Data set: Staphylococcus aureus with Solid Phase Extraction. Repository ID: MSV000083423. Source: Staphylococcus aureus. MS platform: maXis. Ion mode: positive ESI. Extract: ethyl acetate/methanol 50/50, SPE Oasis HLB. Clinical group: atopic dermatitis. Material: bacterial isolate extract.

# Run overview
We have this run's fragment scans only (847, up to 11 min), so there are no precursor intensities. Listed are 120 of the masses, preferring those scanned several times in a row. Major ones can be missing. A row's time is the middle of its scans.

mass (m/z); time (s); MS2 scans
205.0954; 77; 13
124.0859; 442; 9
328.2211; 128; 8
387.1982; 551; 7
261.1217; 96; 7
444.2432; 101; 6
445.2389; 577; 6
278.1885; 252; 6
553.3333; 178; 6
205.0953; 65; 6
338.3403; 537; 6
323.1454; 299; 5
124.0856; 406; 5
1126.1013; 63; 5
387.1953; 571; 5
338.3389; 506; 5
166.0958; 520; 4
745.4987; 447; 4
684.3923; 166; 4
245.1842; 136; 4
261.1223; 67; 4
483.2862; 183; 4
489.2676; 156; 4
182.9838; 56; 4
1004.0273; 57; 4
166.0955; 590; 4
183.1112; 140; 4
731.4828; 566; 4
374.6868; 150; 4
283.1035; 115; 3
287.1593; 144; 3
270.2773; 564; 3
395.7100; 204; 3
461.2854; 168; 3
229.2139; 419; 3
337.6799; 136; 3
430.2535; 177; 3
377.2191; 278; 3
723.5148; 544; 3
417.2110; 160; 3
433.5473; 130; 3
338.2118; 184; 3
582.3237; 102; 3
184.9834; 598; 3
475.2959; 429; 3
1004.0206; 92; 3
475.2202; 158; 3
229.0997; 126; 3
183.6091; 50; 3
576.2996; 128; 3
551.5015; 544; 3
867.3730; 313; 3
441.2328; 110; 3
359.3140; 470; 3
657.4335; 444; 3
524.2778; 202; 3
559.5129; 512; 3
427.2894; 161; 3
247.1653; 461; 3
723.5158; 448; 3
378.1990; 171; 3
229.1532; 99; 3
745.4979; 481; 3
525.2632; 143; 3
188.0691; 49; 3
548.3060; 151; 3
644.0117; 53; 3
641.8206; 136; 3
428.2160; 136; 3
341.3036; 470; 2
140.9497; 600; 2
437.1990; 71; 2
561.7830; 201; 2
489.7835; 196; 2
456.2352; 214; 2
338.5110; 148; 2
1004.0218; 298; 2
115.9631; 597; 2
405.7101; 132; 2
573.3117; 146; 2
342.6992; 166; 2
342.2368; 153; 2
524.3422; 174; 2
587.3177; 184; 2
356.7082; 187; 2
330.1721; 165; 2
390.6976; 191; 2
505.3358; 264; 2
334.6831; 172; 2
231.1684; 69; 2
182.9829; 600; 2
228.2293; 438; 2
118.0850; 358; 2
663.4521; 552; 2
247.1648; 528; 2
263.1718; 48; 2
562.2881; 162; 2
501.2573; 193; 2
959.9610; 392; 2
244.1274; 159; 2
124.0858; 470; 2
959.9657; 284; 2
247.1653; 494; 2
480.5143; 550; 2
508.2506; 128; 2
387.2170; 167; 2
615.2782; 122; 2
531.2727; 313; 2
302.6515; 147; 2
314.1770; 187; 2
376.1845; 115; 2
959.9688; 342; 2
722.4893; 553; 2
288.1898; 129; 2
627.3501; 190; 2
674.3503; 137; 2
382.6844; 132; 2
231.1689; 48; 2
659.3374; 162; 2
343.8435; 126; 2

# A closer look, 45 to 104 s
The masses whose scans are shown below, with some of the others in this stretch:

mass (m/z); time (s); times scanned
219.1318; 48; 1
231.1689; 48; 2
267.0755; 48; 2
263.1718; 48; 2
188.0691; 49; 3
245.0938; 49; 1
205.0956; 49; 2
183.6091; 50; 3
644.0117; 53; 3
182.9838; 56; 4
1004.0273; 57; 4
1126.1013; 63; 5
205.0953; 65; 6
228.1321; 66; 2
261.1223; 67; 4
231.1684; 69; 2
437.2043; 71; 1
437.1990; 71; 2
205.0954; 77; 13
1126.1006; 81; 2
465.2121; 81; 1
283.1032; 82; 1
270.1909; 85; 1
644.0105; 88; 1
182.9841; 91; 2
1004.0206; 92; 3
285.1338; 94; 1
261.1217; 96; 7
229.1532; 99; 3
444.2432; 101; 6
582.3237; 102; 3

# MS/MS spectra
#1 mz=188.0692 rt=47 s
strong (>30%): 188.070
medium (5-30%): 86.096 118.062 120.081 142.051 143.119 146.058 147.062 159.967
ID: Ion formula C11H10NO2+; adduct and structure open. A better scan would help confirm this.

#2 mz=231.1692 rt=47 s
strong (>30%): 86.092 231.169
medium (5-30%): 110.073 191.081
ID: Ion formula C11H23N2O3+; adduct and structure open. A better scan would help confirm this.

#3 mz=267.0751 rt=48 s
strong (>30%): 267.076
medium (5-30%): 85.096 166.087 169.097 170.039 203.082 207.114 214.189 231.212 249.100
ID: Ion formula C10H16N2NaO3S+; adduct and structure open. This ion alone may not settle the call.

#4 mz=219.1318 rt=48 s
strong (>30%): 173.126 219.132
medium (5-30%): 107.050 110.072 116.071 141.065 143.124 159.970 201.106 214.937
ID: Possibly a dimer of the ion at 110.072. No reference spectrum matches. Formula candidates: C9H19N2O4+ 0.34. Precursor loses CH2O2 to 173.126.

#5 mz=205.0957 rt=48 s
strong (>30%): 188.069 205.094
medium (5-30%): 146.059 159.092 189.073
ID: Level 2: Tryptophan | C11H12N2O2 | [M+H]+ | NC(Cc1c[nH]c2ccccc12)C(=O)O.
Peaks:
  205.094 precursor
  188.069 C11H10NO2+
  159.092 C10H11N2+ tryptophan immonium
  146.059 C9H8NO+

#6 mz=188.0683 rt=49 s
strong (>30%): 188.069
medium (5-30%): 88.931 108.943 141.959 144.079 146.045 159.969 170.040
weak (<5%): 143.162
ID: Comes out with scan 5, and together they fit one molecule, C11H12N2O2, as [M+H]+ there and [M+H-NH3]+ here. So this ion is probably C11H10NO2+.

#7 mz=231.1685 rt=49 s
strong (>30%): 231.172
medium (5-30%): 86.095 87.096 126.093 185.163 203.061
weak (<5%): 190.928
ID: Best ion formula, uncertain: C11H23N2O3+.

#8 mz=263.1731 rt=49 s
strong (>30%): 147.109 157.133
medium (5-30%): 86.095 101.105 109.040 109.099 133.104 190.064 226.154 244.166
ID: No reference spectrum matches. No formula scored well. By mass alone: 86.095 C5H12N+. Commonly read as 86.095 (leucine or isoleucine immonium), though other structures fit.

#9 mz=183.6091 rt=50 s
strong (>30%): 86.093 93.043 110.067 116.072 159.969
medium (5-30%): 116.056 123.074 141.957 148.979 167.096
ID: Likely inorganic or metal-containing ion. A better scan would help confirm this. (p = 0.74)

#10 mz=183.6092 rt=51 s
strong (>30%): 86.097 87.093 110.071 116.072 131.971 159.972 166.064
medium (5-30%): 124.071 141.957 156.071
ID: Likely inorganic or metal-containing ion. A better scan would help confirm this. (p = 0.77)

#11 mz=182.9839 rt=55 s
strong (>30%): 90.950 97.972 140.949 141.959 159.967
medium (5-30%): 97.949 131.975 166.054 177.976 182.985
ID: Likely inorganic or metal-containing ion. A better scan would help confirm this. (p = 0.78)

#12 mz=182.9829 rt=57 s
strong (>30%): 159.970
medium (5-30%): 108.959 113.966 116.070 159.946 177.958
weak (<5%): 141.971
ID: Likely inorganic or metal-containing ion. A better scan would help confirm this. (p = 0.78)

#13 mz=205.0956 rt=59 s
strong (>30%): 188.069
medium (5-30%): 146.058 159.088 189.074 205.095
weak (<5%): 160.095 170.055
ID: [M+H]+ of C11H12N2O2; best candidate, uncertain: Tryptophan, NC(Cc1c[nH]c2ccccc12)C(=O)O. A better scan would help confirm this. (p = 0.69).
Chance of each structure for C11H12N2O2 [M+H]+:
  Tryptophan, NC(Cc1c[nH]c2ccccc12)C(=O)O: 0.69
  other: 0.31
Peaks:
  205.095 precursor
  188.069 C11H10NO2+
  146.058 C9H8NO+

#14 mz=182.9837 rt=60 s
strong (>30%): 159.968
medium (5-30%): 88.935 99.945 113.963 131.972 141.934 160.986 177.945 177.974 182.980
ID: Likely inorganic or metal-containing ion. (p = 0.80)

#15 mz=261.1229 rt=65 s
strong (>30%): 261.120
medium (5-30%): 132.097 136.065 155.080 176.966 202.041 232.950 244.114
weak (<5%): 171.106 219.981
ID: Best ion formula, uncertain: C14H17N2O3+. A better scan would help confirm this.

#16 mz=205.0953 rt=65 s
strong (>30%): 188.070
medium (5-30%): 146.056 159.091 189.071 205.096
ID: Likely Tryptophan, NC(Cc1c[nH]c2ccccc12)C(=O)O (C11H12N2O2, [M+H]+). (p = 0.83).
Chance of each structure for C11H12N2O2 [M+H]+:
  Tryptophan, NC(Cc1c[nH]c2ccccc12)C(=O)O: 0.83
  other: 0.17
Peaks:
  205.096 precursor
  188.070 C11H10NO2+
  159.091 C10H11N2+ tryptophan immonium

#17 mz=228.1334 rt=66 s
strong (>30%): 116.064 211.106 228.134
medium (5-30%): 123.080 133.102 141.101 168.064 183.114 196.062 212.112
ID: Best ion formula, uncertain: C10H18N3O3+. This spectrum alone may not be enough to confirm it. (p = 0.72).
Chance of each structure for C10H17N3O3 [M+H]+:
  Cordycedipeptide A, CCC(C)C1NC(=O)C(CC(N)=O)NC1=O: 0.22
  CC(C)CC1NC(=O)C(CC(N)=O)NC1=O: 0.08
  other: 0.70
Peaks:
  228.134 precursor
  211.106 C10H15N2O3+
  183.114 C9H15N2O2+
  168.064 C8H10NO3+
  141.101 C7H13N2O+
  123.080 C8H11O+

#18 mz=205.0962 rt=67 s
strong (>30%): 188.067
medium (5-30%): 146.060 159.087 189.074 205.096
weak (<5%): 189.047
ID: Ion formula C11H13N2O2+; adduct and structure open. A better scan would help confirm this.

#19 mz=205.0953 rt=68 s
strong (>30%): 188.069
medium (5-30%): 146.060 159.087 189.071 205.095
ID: Likely Tryptophan, NC(Cc1c[nH]c2ccccc12)C(=O)O (C11H12N2O2, [M+H]+). (p = 0.79). Likely class: Indoles and derivatives. A better scan would help confirm this.
Chance of each structure for C11H12N2O2 [M+H]+:
  Tryptophan, NC(Cc1c[nH]c2ccccc12)C(=O)O: 0.79
  other: 0.21
Peaks:
  205.095 precursor
  188.069 C11H10NO2+
  146.060 C9H8NO+

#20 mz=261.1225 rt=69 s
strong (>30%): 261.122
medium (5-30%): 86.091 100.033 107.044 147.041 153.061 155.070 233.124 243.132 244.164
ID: Best ion formula, uncertain: C14H17N2O3+. A better scan would help confirm this.

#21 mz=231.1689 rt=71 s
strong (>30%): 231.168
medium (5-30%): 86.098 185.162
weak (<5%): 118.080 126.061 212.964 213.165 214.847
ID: [M+H]+ of C11H22N2O3; probably ValylIsoleucine, CCC(C)C(NC(=O)C(N)C(C)C)C(=O)O or a near isomer. A better scan would help confirm this. (p = 0.72).
Peaks:
  231.168 precursor
  86.098 C5H12N+

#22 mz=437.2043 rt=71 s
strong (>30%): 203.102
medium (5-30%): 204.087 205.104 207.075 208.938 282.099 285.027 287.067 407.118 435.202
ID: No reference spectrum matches. Formula candidates: C25H29N2O5+ 0.09.

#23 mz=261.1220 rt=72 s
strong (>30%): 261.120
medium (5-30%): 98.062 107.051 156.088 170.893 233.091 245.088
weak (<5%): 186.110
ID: Ion formula C14H17N2O3+; adduct and structure open. A better scan would help confirm this.

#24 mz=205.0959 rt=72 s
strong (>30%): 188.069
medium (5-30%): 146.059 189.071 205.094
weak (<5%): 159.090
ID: Likely Tryptophan, NC(Cc1c[nH]c2ccccc12)C(=O)O (C11H12N2O2, [M+H]+). (p = 0.78).
Chance of each structure for C11H12N2O2 [M+H]+:
  Tryptophan, NC(Cc1c[nH]c2ccccc12)C(=O)O: 0.78
  other: 0.22
Peaks:
  205.094 precursor
  188.069 C11H10NO2+
  159.090 C10H11N2+ tryptophan immonium
  146.059 C9H8NO+

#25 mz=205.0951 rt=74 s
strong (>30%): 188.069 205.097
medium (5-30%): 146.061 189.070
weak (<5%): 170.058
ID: Likely Tryptophan, NC(Cc1c[nH]c2ccccc12)C(=O)O (C11H12N2O2, [M+H]+). (p = 0.83). Likely class: Indoles and derivatives.
Chance of each structure for C11H12N2O2 [M+H]+:
  Tryptophan, NC(Cc1c[nH]c2ccccc12)C(=O)O: 0.83
  other: 0.17
Peaks:
  205.097 precursor
  188.069 C11H10NO2+
  170.058 C11H8NO+
  146.061 C9H8NO+

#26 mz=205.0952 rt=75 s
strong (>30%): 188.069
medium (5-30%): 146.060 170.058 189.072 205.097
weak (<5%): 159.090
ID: Likely Tryptophan, NC(Cc1c[nH]c2ccccc12)C(=O)O (C11H12N2O2, [M+H]+). (p = 0.78). Likely class: Indoles and derivatives.
Chance of each structure for C11H12N2O2 [M+H]+:
  Tryptophan, NC(Cc1c[nH]c2ccccc12)C(=O)O: 0.78
  other: 0.22
Peaks:
  205.097 precursor
  188.069 C11H10NO2+
  170.058 C11H8NO+
  159.090 C10H11N2+ tryptophan immonium
  146.060 C9H8NO+

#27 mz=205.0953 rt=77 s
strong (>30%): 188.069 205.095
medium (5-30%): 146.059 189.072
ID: Likely Tryptophan, NC(Cc1c[nH]c2ccccc12)C(=O)O (C11H12N2O2, [M+H]+). (p = 0.78). Likely class: Indoles and derivatives.
Chance of each structure for C11H12N2O2 [M+H]+:
  Tryptophan, NC(Cc1c[nH]c2ccccc12)C(=O)O: 0.78
  other: 0.22
Peaks:
  205.095 precursor
  188.069 C11H10NO2+
  146.059 C9H8NO+

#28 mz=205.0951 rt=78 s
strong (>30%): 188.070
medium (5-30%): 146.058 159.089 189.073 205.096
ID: Likely Tryptophan, NC(Cc1c[nH]c2ccccc12)C(=O)O (C11H12N2O2, [M+H]+). (p = 0.82).
Chance of each structure for C11H12N2O2 [M+H]+:
  Tryptophan, NC(Cc1c[nH]c2ccccc12)C(=O)O: 0.82
  other: 0.18
Peaks:
  205.096 precursor
  188.070 C11H10NO2+
  159.089 C10H11N2+ tryptophan immonium
  146.058 C9H8NO+

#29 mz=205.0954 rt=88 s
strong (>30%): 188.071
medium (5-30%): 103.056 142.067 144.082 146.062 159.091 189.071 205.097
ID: Likely Tryptophan, NC(Cc1c[nH]c2ccccc12)C(=O)O (C11H12N2O2, [M+H]+). (p = 0.77).
Chance of each structure for C11H12N2O2 [M+H]+:
  Tryptophan, NC(Cc1c[nH]c2ccccc12)C(=O)O: 0.77
  other: 0.23
Peaks:
  205.097 precursor
  188.071 C11H10NO2+
  159.091 C10H11N2+ tryptophan immonium
  103.056 C8H7+

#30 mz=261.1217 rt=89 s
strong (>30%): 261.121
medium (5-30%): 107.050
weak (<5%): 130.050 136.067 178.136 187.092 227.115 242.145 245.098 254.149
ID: Ion formula C14H17N2O3+; adduct and structure open. A better scan would help confirm this.

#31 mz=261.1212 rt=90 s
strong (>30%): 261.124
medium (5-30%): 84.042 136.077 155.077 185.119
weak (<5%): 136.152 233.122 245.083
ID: Tentatively cyclo(tyrosyl-prolyl), O=C1NC(Cc2ccc(O)cc2)C(=O)N2CCCC12 or a related isomer (C14H16N2O3, [M+H]+). A better scan would help confirm this. (p = 0.57).
Peaks:
  261.124 precursor
  136.077 C8H10NO+
  84.042 C4H6NO+

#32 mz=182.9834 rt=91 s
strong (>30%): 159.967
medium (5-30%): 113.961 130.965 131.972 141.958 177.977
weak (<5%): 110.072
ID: Likely inorganic or metal-containing ion. (p = 0.80)

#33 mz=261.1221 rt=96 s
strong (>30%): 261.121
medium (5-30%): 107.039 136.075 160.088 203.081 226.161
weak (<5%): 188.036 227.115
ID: Ion formula C14H17N2O3+; adduct and structure open. A better scan would help confirm this. (p = 0.90).
Chance of each structure for C14H16N2O3 [M+H]+:
  cyclo(tyrosyl-prolyl), O=C1NC(Cc2ccc(O)cc2)C(=O)N2CCCC12: 0.13
  other: 0.87
Peaks:
  261.121 precursor
  203.081 C11H11N2O2+
  136.075 C8H10NO+

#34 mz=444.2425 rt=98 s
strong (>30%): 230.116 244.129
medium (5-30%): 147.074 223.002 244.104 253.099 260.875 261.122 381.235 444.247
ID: Likely formula C19H33N5O7 ([M+H]+, ion C19H34N5O7+). A better scan would help confirm this. (p = 0.81).
Chance of each structure for C19H33N5O7 [M+H]+:
  CCC(C)C(NC(=O)C(N)CO)C(=O)N1CCCC1C(=O)NC(CCC(N)=O)C(=O)O (in silico): 0.07
  CC(C)CC(NC(=O)C(N)CO)C(=O)N1CCCC1C(=O)NC(CCC(N)=O)C(=O)O (in silico): 0.05
  other: 0.88
Peaks:
  444.247 precursor
  244.129 C10H18N3O4+
  244.104 C8H14N5O4+
  230.116 C14H16NO2+

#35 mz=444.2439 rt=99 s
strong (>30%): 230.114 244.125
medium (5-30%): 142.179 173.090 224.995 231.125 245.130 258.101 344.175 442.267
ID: Likely formula C19H33N5O7 ([M+H]+, ion C19H34N5O7+). A better scan would help confirm this. (p = 0.89).
Chance of each structure for C19H33N5O7 [M+H]+:
  CCC(C)C(NC(=O)C(N)CO)C(=O)N1CCCC1C(=O)NC(CCC(N)=O)C(=O)O (in silico): 0.07
  CC(C)CC(NC(=O)C(N)CO)C(=O)N1CCCC1C(=O)NC(CCC(N)=O)C(=O)O (in silico): 0.05
  other: 0.88
Peaks:
  258.101 C5H16N5O7+
  230.114 C9H16N3O4+

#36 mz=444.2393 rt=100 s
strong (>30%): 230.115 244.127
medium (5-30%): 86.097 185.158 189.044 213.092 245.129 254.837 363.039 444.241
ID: Best ion formula, uncertain: C19H34N5O7+. A better scan would help confirm this. (p = 0.73).
Chance of each structure for C19H33N5O7 [M+H]+:
  CCC(C)C(NC(=O)C(N)CO)C(=O)N1CCCC1C(=O)NC(CCC(N)=O)C(=O)O (in silico): 0.06
  CC(C)CC(NC(=O)C(N)CO)C(=O)N1CCCC1C(=O)NC(CCC(N)=O)C(=O)O (in silico): 0.04
  other: 0.90
Peaks:
  444.241 precursor
  213.092 C14H13O2+
  86.097 C5H12N+

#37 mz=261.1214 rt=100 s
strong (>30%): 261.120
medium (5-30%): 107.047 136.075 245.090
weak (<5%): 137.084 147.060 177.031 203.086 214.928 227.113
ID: Tentatively cyclo(tyrosyl-prolyl), O=C1NC(Cc2ccc(O)cc2)C(=O)N2CCCC12 or a related isomer (C14H16N2O3, [M+H]+). A better scan would help confirm this. (p = 0.56).
Peaks:
  261.120 precursor
  245.090 C13H13N2O3+
  136.075 C8H10NO+
  107.047 C7H7O+

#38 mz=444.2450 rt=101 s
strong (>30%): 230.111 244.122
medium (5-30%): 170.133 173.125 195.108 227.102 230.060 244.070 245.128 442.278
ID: Likely formula C19H33N5O7 ([M+H]+, ion C19H34N5O7+). A better scan would help confirm this. (p = 0.90).
Chance of each structure for C19H33N5O7 [M+H]+:
  CCC(C)C(NC(=O)C(N)CO)C(=O)N1CCCC1C(=O)NC(CCC(N)=O)C(=O)O (in silico): 0.08
  CC(C)CC(NC(=O)C(N)CO)C(=O)N1CCCC1C(=O)NC(CCC(N)=O)C(=O)O (in silico): 0.05
  other: 0.87
Peaks:
  244.122 C5H18N5O6+
  244.070 C12H10N3O3+
  227.102 C10H15N2O4+
  195.108 C5H15N4O4+

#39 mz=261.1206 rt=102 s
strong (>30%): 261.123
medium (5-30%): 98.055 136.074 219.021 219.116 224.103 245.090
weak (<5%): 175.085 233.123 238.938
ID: Best ion formula, uncertain: C14H17N2O3+. A better scan would help confirm this.

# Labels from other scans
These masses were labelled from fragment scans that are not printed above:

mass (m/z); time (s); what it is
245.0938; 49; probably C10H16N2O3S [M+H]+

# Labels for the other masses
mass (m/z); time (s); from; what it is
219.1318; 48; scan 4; unassigned
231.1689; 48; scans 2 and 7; probably C11H23N2O3+
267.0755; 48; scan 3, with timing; probably [M+Na]+ of the molecule that gives 245.0938 (C10H16N2O3S)
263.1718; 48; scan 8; unassigned
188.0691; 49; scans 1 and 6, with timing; probably [M+H-NH3]+ of the molecule that gives 205.0956 (putatively Tryptophan)
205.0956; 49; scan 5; putatively Tryptophan, C11H12N2O2 [M+H]+
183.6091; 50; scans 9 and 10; probably an inorganic or metal-containing ion
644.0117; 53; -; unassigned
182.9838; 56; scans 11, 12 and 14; probably an inorganic or metal-containing ion
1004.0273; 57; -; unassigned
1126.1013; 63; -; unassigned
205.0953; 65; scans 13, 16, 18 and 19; likely Tryptophan, C11H12N2O2 [M+H]+
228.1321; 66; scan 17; tentatively C10H18N3O3+
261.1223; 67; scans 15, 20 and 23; tentatively C14H17N2O3+
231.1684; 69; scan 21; likely ValylIsoleucine or an isomer, C11H22N2O3 [M+H]+
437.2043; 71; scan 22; unassigned
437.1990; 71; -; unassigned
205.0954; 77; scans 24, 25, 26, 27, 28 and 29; likely Tryptophan, C11H12N2O2 [M+H]+
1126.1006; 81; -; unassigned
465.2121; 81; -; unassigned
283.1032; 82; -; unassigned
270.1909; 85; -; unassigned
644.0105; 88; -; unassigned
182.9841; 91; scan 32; probably an inorganic or metal-containing ion
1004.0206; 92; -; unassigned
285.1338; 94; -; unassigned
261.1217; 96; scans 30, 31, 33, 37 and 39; tentatively cyclo(tyrosyl-prolyl) or an isomer, C14H16N2O3 [M+H]+
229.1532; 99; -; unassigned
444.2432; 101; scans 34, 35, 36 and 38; probably C19H33N5O7 [M+H]+
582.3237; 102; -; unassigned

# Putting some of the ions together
- At 49 s, 2 masses probably come from one molecule, C10H16N2O3S: 245.0938 [M+H]+ and 267.0755 [M+Na]+.
- At 49 s, 2 masses probably come from one molecule, putatively Tryptophan (C11H12N2O2): 205.0956 [M+H]+ and 188.0691 [M+H-NH3]+.